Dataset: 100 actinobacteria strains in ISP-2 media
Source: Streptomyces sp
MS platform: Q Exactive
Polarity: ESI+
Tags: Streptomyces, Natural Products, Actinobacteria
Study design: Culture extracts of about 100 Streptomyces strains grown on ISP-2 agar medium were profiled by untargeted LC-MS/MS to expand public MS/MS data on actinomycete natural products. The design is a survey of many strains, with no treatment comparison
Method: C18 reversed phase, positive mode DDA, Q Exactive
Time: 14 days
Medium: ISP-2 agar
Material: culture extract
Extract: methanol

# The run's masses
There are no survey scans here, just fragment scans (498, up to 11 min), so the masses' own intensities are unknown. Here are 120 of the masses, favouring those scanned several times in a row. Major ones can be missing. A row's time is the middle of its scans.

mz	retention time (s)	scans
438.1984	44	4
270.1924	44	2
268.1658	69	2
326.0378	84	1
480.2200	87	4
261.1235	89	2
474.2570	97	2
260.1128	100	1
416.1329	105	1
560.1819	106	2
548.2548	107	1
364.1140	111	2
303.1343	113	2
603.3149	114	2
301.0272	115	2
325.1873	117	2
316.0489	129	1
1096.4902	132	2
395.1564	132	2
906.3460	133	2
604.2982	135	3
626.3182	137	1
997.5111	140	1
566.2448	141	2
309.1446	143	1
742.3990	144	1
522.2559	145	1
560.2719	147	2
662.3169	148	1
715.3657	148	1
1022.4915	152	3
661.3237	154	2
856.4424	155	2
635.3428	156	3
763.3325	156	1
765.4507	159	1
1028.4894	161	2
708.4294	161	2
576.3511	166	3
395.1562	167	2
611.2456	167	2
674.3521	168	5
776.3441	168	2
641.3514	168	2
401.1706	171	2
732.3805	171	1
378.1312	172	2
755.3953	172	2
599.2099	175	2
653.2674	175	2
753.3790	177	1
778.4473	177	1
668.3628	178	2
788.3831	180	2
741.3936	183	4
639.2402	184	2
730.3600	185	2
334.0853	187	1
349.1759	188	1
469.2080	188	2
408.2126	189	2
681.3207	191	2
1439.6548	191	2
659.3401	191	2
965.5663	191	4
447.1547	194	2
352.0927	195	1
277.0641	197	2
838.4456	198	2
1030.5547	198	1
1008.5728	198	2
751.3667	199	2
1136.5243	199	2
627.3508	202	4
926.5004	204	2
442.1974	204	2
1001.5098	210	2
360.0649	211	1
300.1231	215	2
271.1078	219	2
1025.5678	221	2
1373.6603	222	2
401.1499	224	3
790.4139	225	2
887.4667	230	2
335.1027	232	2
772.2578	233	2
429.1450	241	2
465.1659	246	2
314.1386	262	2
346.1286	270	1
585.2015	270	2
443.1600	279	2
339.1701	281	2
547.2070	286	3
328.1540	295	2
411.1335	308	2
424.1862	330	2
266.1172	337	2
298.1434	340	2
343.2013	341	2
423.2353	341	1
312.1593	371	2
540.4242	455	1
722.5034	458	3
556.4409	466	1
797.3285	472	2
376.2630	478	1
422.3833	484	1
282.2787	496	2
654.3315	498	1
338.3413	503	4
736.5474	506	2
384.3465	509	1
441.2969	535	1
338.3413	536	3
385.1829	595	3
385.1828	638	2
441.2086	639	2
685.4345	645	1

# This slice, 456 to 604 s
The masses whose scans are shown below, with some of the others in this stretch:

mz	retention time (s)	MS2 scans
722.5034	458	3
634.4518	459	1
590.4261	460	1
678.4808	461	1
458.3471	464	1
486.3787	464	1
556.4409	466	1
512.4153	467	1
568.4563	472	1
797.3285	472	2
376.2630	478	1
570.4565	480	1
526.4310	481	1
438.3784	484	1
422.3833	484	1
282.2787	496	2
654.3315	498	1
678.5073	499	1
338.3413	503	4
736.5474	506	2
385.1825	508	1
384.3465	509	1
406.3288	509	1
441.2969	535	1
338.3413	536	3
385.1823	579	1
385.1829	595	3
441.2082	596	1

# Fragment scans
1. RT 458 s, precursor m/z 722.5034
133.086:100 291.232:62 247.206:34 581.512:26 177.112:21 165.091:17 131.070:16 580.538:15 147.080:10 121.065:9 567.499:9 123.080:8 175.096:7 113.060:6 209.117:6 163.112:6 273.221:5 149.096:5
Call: [M+NH4]+ of C37H68O12; a weak lead is CCCCCCCCCc1ccc(OCCOCCOCCOCCOCCOCCOCCOCCOCCOCCOCCO)cc1 or something close to it. Confidence 0.52. Likely class: Phenol ethers.
Candidates for C37H68O12 [M+NH4]+, with the chance of each: CCCCCCCCCc1ccc(OCCOCCOCCOCCOCCOCCOCCOCCOCCOCCOCCO)cc1 (39%); CCCCCCC(C)(C)c1ccc(OCCOCCOCCOCCOCCOCCOCCOCCOCCOCCOCCO)cc1 (5%); CCC(C)CCC(CC)c1ccc(OCCOCCOCCOCCOCCOCCOCCOCCOCCOCCOCCO)cc1 (5%); CCCCCC(C)(CC)c1ccc(OCCOCCOCCOCCOCCOCCOCCOCCOCCOCCOCCO)cc1 (4%); none of these (47%)
Peak formulas, by exact mass: m/z 113.060 C6H9O2+; m/z 121.065 C8H9O+; m/z 123.080 C8H11O+; m/z 131.070 C6H11O3+; m/z 133.086 C6H13O3+; m/z 147.080 C10H11O+; m/z 149.096 C10H13O+; m/z 163.112 C11H15O+; m/z 165.091 C10H13O2+; m/z 175.096 C8H15O4+; m/z 177.112 C8H17O4+; m/z 209.117 C12H17O3+; m/z 247.206 C17H27O+; m/z 273.221 C19H29O+; m/z 291.232 C19H31O2+; m/z 567.499 C35H67O5+; m/z 581.512 C36H69O5+

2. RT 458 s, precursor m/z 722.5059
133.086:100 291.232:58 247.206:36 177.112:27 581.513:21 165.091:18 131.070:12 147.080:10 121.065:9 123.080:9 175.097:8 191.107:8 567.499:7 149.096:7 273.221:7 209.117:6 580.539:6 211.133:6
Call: [M+NH4]+ of C37H68O12; a weak lead is CCCCCCCCCc1ccc(OCCOCCOCCOCCOCCOCCOCCOCCOCCOCCOCCO)cc1 or something close to it. Confidence 0.52.
Candidates for C37H68O12 [M+NH4]+, with the chance of each: CCCCCCCCCc1ccc(OCCOCCOCCOCCOCCOCCOCCOCCOCCOCCOCCO)cc1 (39%); CCCCCCC(C)(C)c1ccc(OCCOCCOCCOCCOCCOCCOCCOCCOCCOCCOCCO)cc1 (5%); CCC(C)CCC(CC)c1ccc(OCCOCCOCCOCCOCCOCCOCCOCCOCCOCCOCCO)cc1 (5%); CCCCCC(C)(CC)c1ccc(OCCOCCOCCOCCOCCOCCOCCOCCOCCOCCOCCO)cc1 (4%); none of these (47%)
Peak formulas, by exact mass: m/z 121.065 C8H9O+; m/z 123.080 C8H11O+; m/z 131.070 C6H11O3+; m/z 133.086 C6H13O3+; m/z 147.080 C10H11O+; m/z 149.096 C10H13O+; m/z 165.091 C10H13O2+; m/z 175.097 C8H15O4+; m/z 177.112 C8H17O4+; m/z 191.107 C12H15O2+; m/z 209.117 C12H17O3+; m/z 211.133 C12H19O3+; m/z 247.206 C17H27O+; m/z 273.221 C19H29O+; m/z 291.232 C19H31O2+; m/z 567.499 C35H67O5+; m/z 581.513 C36H69O5+

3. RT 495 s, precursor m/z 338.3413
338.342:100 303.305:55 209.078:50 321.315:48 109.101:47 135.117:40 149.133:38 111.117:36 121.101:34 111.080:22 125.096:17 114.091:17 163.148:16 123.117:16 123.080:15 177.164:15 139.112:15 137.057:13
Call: Tentatively the lipid FA 22:1 amide (C22H43NO, [M+H]+). Confidence 0.59.
Peak formulas, by exact mass: m/z 109.101 C8H13+; m/z 111.080 C7H11O+; m/z 111.117 C8H15+; m/z 114.091 C6H12NO+; m/z 121.101 C9H13+; m/z 123.080 C8H11O+; m/z 123.117 C9H15+; m/z 125.096 C8H13O+; m/z 135.117 C10H15+; m/z 139.112 C9H15O+; m/z 149.133 C11H17+; m/z 163.148 C12H19+; m/z 177.164 C13H21+; m/z 303.305 C22H39+ (loss of H2O + NH3); m/z 321.315 C22H41O+ (loss of NH3); m/z 338.342 C22H44NO+ precursor

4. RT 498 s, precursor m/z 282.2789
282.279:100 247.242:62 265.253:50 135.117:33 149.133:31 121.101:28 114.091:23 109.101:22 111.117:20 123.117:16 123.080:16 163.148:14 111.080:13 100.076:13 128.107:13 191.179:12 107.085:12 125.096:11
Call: Tentatively the lipid FA 18:1 amide (C18H35NO, [M+H]+). Confidence 0.52.
Peak formulas, by exact mass: m/z 100.076 C5H10NO+; m/z 107.085 C8H11+; m/z 109.101 C8H13+; m/z 111.080 C7H11O+; m/z 111.117 C8H15+; m/z 114.091 C6H12NO+; m/z 121.101 C9H13+; m/z 123.080 C8H11O+; m/z 123.117 C9H15+; m/z 125.096 C8H13O+; m/z 128.107 C7H14NO+; m/z 135.117 C10H15+; m/z 149.133 C11H17+; m/z 247.242 C18H31+ (loss of H2O + NH3); m/z 265.253 C18H33O+ (loss of NH3); m/z 282.279 C18H36NO+ precursor

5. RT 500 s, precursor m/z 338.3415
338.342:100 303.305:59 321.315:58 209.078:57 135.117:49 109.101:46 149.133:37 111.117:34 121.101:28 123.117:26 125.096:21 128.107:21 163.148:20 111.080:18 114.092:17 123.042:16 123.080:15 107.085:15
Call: Tentatively the lipid FA 22:1 amide (C22H43NO, [M+H]+). Confidence 0.59.
Peak formulas, by exact mass: m/z 107.085 C8H11+; m/z 109.101 C8H13+; m/z 111.080 C7H11O+; m/z 111.117 C8H15+; m/z 114.092 C6H12NO+; m/z 121.101 C9H13+; m/z 123.080 C8H11O+; m/z 123.117 C9H15+; m/z 125.096 C8H13O+; m/z 128.107 C7H14NO+; m/z 135.117 C10H15+; m/z 149.133 C11H17+; m/z 163.148 C12H19+; m/z 303.305 C22H39+ (loss of H2O + NH3); m/z 321.315 C22H41O+ (loss of NH3); m/z 338.342 C22H44NO+ precursor

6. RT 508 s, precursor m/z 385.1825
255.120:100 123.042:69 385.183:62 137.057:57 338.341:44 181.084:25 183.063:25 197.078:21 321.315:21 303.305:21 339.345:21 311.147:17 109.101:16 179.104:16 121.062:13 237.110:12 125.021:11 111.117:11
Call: Ion C17H30NaO8+, likely [M+Na]+ of C17H30O8; structure open. Confidence 0.91.
Peak formulas, by exact mass: m/z 109.101 C8H13+; m/z 111.117 C8H15+; m/z 121.062 C6H10NaO+; m/z 123.042 C5H8NaO2+; m/z 125.021 C4H6NaO3+; m/z 137.057 C6H10NaO2+; m/z 179.104 C9H16NaO2+; m/z 181.084 C8H14NaO3+; m/z 183.063 C7H12NaO4+; m/z 197.078 C8H14NaO4+; m/z 237.110 C11H18NaO4+; m/z 255.120 C11H20NaO5+; m/z 311.147 C14H24NaO6+ (loss of C3H6O2); m/z 385.183 C17H30NaO8+ precursor

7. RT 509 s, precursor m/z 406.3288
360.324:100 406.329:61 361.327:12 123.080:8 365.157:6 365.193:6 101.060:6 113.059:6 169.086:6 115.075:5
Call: Ion C23H45NNaO3+, likely [M+Na]+ of C23H45NO3; structure open. This ion alone may not settle the call. Confidence 0.91.
Peak formulas, by exact mass: m/z 101.060 C5H9O2+; m/z 113.059 C6H9O2+; m/z 115.075 C6H11O2+; m/z 123.080 C8H11O+; m/z 169.086 C9H13O3+; m/z 360.324 C22H43NNaO+ (loss of CH2O2); m/z 406.329 C23H45NNaO3+ precursor

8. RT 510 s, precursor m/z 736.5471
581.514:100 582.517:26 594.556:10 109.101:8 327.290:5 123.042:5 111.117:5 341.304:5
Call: Tentative composition C39H79NO9P+. Confidence 0.74.
Peak formulas, by exact mass: m/z 109.101 C8H13+; m/z 111.117 C8H15+; m/z 327.290 C20H39O3+; m/z 341.304 C21H41O3+; m/z 581.514 C36H69O5+

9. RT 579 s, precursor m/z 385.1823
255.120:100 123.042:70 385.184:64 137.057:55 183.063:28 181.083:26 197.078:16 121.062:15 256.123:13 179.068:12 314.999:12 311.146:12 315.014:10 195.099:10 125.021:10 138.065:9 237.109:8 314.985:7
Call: Tentative composition C17H30NaO8+. Confidence 0.60.
Peak formulas, by exact mass: m/z 121.062 C6H10NaO+; m/z 123.042 C5H8NaO2+; m/z 125.021 C4H6NaO3+; m/z 137.057 C6H10NaO2+; m/z 179.068 C8H12NaO3+; m/z 181.083 C8H14NaO3+; m/z 183.063 C7H12NaO4+; m/z 195.099 C9H16NaO3+; m/z 197.078 C8H14NaO4+; m/z 237.109 C11H18NaO4+; m/z 255.120 C11H20NaO5+; m/z 311.146 C14H24NaO6+ (loss of C3H6O2); m/z 385.184 C17H30NaO8+ precursor

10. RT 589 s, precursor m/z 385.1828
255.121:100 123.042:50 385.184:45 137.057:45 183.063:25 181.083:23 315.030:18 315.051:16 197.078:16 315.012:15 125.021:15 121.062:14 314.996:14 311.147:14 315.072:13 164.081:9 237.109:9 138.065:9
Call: Tentative composition C17H30NaO8+. Confidence 0.60.
Peak formulas, by exact mass: m/z 121.062 C6H10NaO+; m/z 123.042 C5H8NaO2+; m/z 125.021 C4H6NaO3+; m/z 137.057 C6H10NaO2+; m/z 181.083 C8H14NaO3+; m/z 183.063 C7H12NaO4+; m/z 197.078 C8H14NaO4+; m/z 237.109 C11H18NaO4+; m/z 255.121 C11H20NaO5+; m/z 311.147 C14H24NaO6+ (loss of C3H6O2); m/z 385.184 C17H30NaO8+ precursor

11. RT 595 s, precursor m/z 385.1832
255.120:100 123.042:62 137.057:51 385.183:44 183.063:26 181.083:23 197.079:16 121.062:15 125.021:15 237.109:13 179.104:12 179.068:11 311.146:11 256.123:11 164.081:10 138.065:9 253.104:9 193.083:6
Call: Tentative composition C17H30NaO8+. Confidence 0.60.
Peak formulas, by exact mass: m/z 121.062 C6H10NaO+; m/z 123.042 C5H8NaO2+; m/z 125.021 C4H6NaO3+; m/z 137.057 C6H10NaO2+; m/z 179.068 C8H12NaO3+; m/z 179.104 C9H16NaO2+; m/z 181.083 C8H14NaO3+; m/z 183.063 C7H12NaO4+; m/z 193.083 C9H14NaO3+; m/z 197.079 C8H14NaO4+; m/z 237.109 C11H18NaO4+; m/z 253.104 C11H18NaO5+; m/z 255.120 C11H20NaO5+; m/z 311.146 C14H24NaO6+ (loss of C3H6O2); m/z 385.183 C17H30NaO8+ precursor

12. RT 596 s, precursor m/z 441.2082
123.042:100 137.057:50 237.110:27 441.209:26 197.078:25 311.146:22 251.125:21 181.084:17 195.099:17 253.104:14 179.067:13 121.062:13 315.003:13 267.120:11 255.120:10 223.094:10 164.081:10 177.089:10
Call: Ion C20H34NaO9+, likely [M+Na]+ of C20H34O9; structure open. Confidence 0.84.
Peak formulas, by exact mass: m/z 121.062 C6H10NaO+; m/z 123.042 C5H8NaO2+; m/z 137.057 C6H10NaO2+; m/z 177.089 C9H14NaO2+; m/z 179.067 C8H12NaO3+; m/z 181.084 C8H14NaO3+; m/z 195.099 C9H16NaO3+; m/z 197.078 C8H14NaO4+; m/z 223.094 C10H16NaO4+; m/z 237.110 C11H18NaO4+; m/z 251.125 C12H20NaO4+; m/z 253.104 C11H18NaO5+; m/z 255.120 C11H20NaO5+; m/z 267.120 C12H20NaO5+; m/z 311.146 C14H24NaO6+; m/z 441.209 C20H34NaO9+ precursor

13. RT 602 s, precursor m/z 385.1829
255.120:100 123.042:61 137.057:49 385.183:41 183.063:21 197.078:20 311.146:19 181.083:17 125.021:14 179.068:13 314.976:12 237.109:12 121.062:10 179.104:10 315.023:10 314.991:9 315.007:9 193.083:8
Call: Tentative composition C17H30NaO8+. Confidence 0.60.
Peak formulas, by exact mass: m/z 121.062 C6H10NaO+; m/z 123.042 C5H8NaO2+; m/z 125.021 C4H6NaO3+; m/z 137.057 C6H10NaO2+; m/z 179.068 C8H12NaO3+; m/z 179.104 C9H16NaO2+; m/z 181.083 C8H14NaO3+; m/z 183.063 C7H12NaO4+; m/z 193.083 C9H14NaO3+; m/z 197.078 C8H14NaO4+; m/z 237.109 C11H18NaO4+; m/z 255.120 C11H20NaO5+; m/z 311.146 C14H24NaO6+ (loss of C3H6O2); m/z 385.183 C17H30NaO8+ precursor

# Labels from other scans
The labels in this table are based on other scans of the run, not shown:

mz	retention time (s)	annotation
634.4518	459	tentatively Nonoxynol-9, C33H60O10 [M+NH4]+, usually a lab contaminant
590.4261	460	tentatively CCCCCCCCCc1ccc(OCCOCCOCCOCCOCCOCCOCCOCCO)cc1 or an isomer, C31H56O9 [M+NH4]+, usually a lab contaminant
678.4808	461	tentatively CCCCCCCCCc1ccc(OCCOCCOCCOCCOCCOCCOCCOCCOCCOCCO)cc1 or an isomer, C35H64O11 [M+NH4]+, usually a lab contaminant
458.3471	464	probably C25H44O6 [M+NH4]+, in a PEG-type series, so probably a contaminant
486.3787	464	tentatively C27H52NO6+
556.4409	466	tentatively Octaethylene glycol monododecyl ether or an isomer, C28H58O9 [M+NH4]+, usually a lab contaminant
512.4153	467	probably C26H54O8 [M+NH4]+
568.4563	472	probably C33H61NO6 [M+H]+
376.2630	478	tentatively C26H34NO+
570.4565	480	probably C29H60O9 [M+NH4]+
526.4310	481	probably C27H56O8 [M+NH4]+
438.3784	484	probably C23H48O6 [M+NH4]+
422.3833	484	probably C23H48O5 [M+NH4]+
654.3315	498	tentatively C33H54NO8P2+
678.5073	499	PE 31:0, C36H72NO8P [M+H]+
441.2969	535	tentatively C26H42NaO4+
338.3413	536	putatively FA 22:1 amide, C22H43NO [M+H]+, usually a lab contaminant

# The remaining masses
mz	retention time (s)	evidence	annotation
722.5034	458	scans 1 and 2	tentatively CCCCCCCCCc1ccc(OCCOCCOCCOCCOCCOCCOCCOCCOCCOCCOCCO)cc1 or an isomer, C37H68O12 [M+NH4]+, usually a lab contaminant
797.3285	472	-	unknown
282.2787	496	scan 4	tentatively FA 18:1 amide, C18H35NO [M+H]+, usually a lab contaminant
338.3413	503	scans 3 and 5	tentatively FA 22:1 amide, C22H43NO [M+H]+, usually a lab contaminant
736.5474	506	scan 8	tentatively C39H79NO9P+
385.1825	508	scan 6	probably C17H30O8 [M+Na]+
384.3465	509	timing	probably [M+H]+ of the molecule that gives 406.3288 (C23H45NO3)
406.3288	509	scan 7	probably C23H45NO3 [M+Na]+
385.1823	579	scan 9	tentatively C17H30NaO8+
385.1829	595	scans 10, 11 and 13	tentatively C17H30NaO8+
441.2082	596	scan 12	probably C20H34O9 [M+Na]+

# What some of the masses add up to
- At 509 s, 2 masses probably come from one molecule, C23H45NO3: 406.3288 [M+Na]+ and 384.3465 [M+H]+.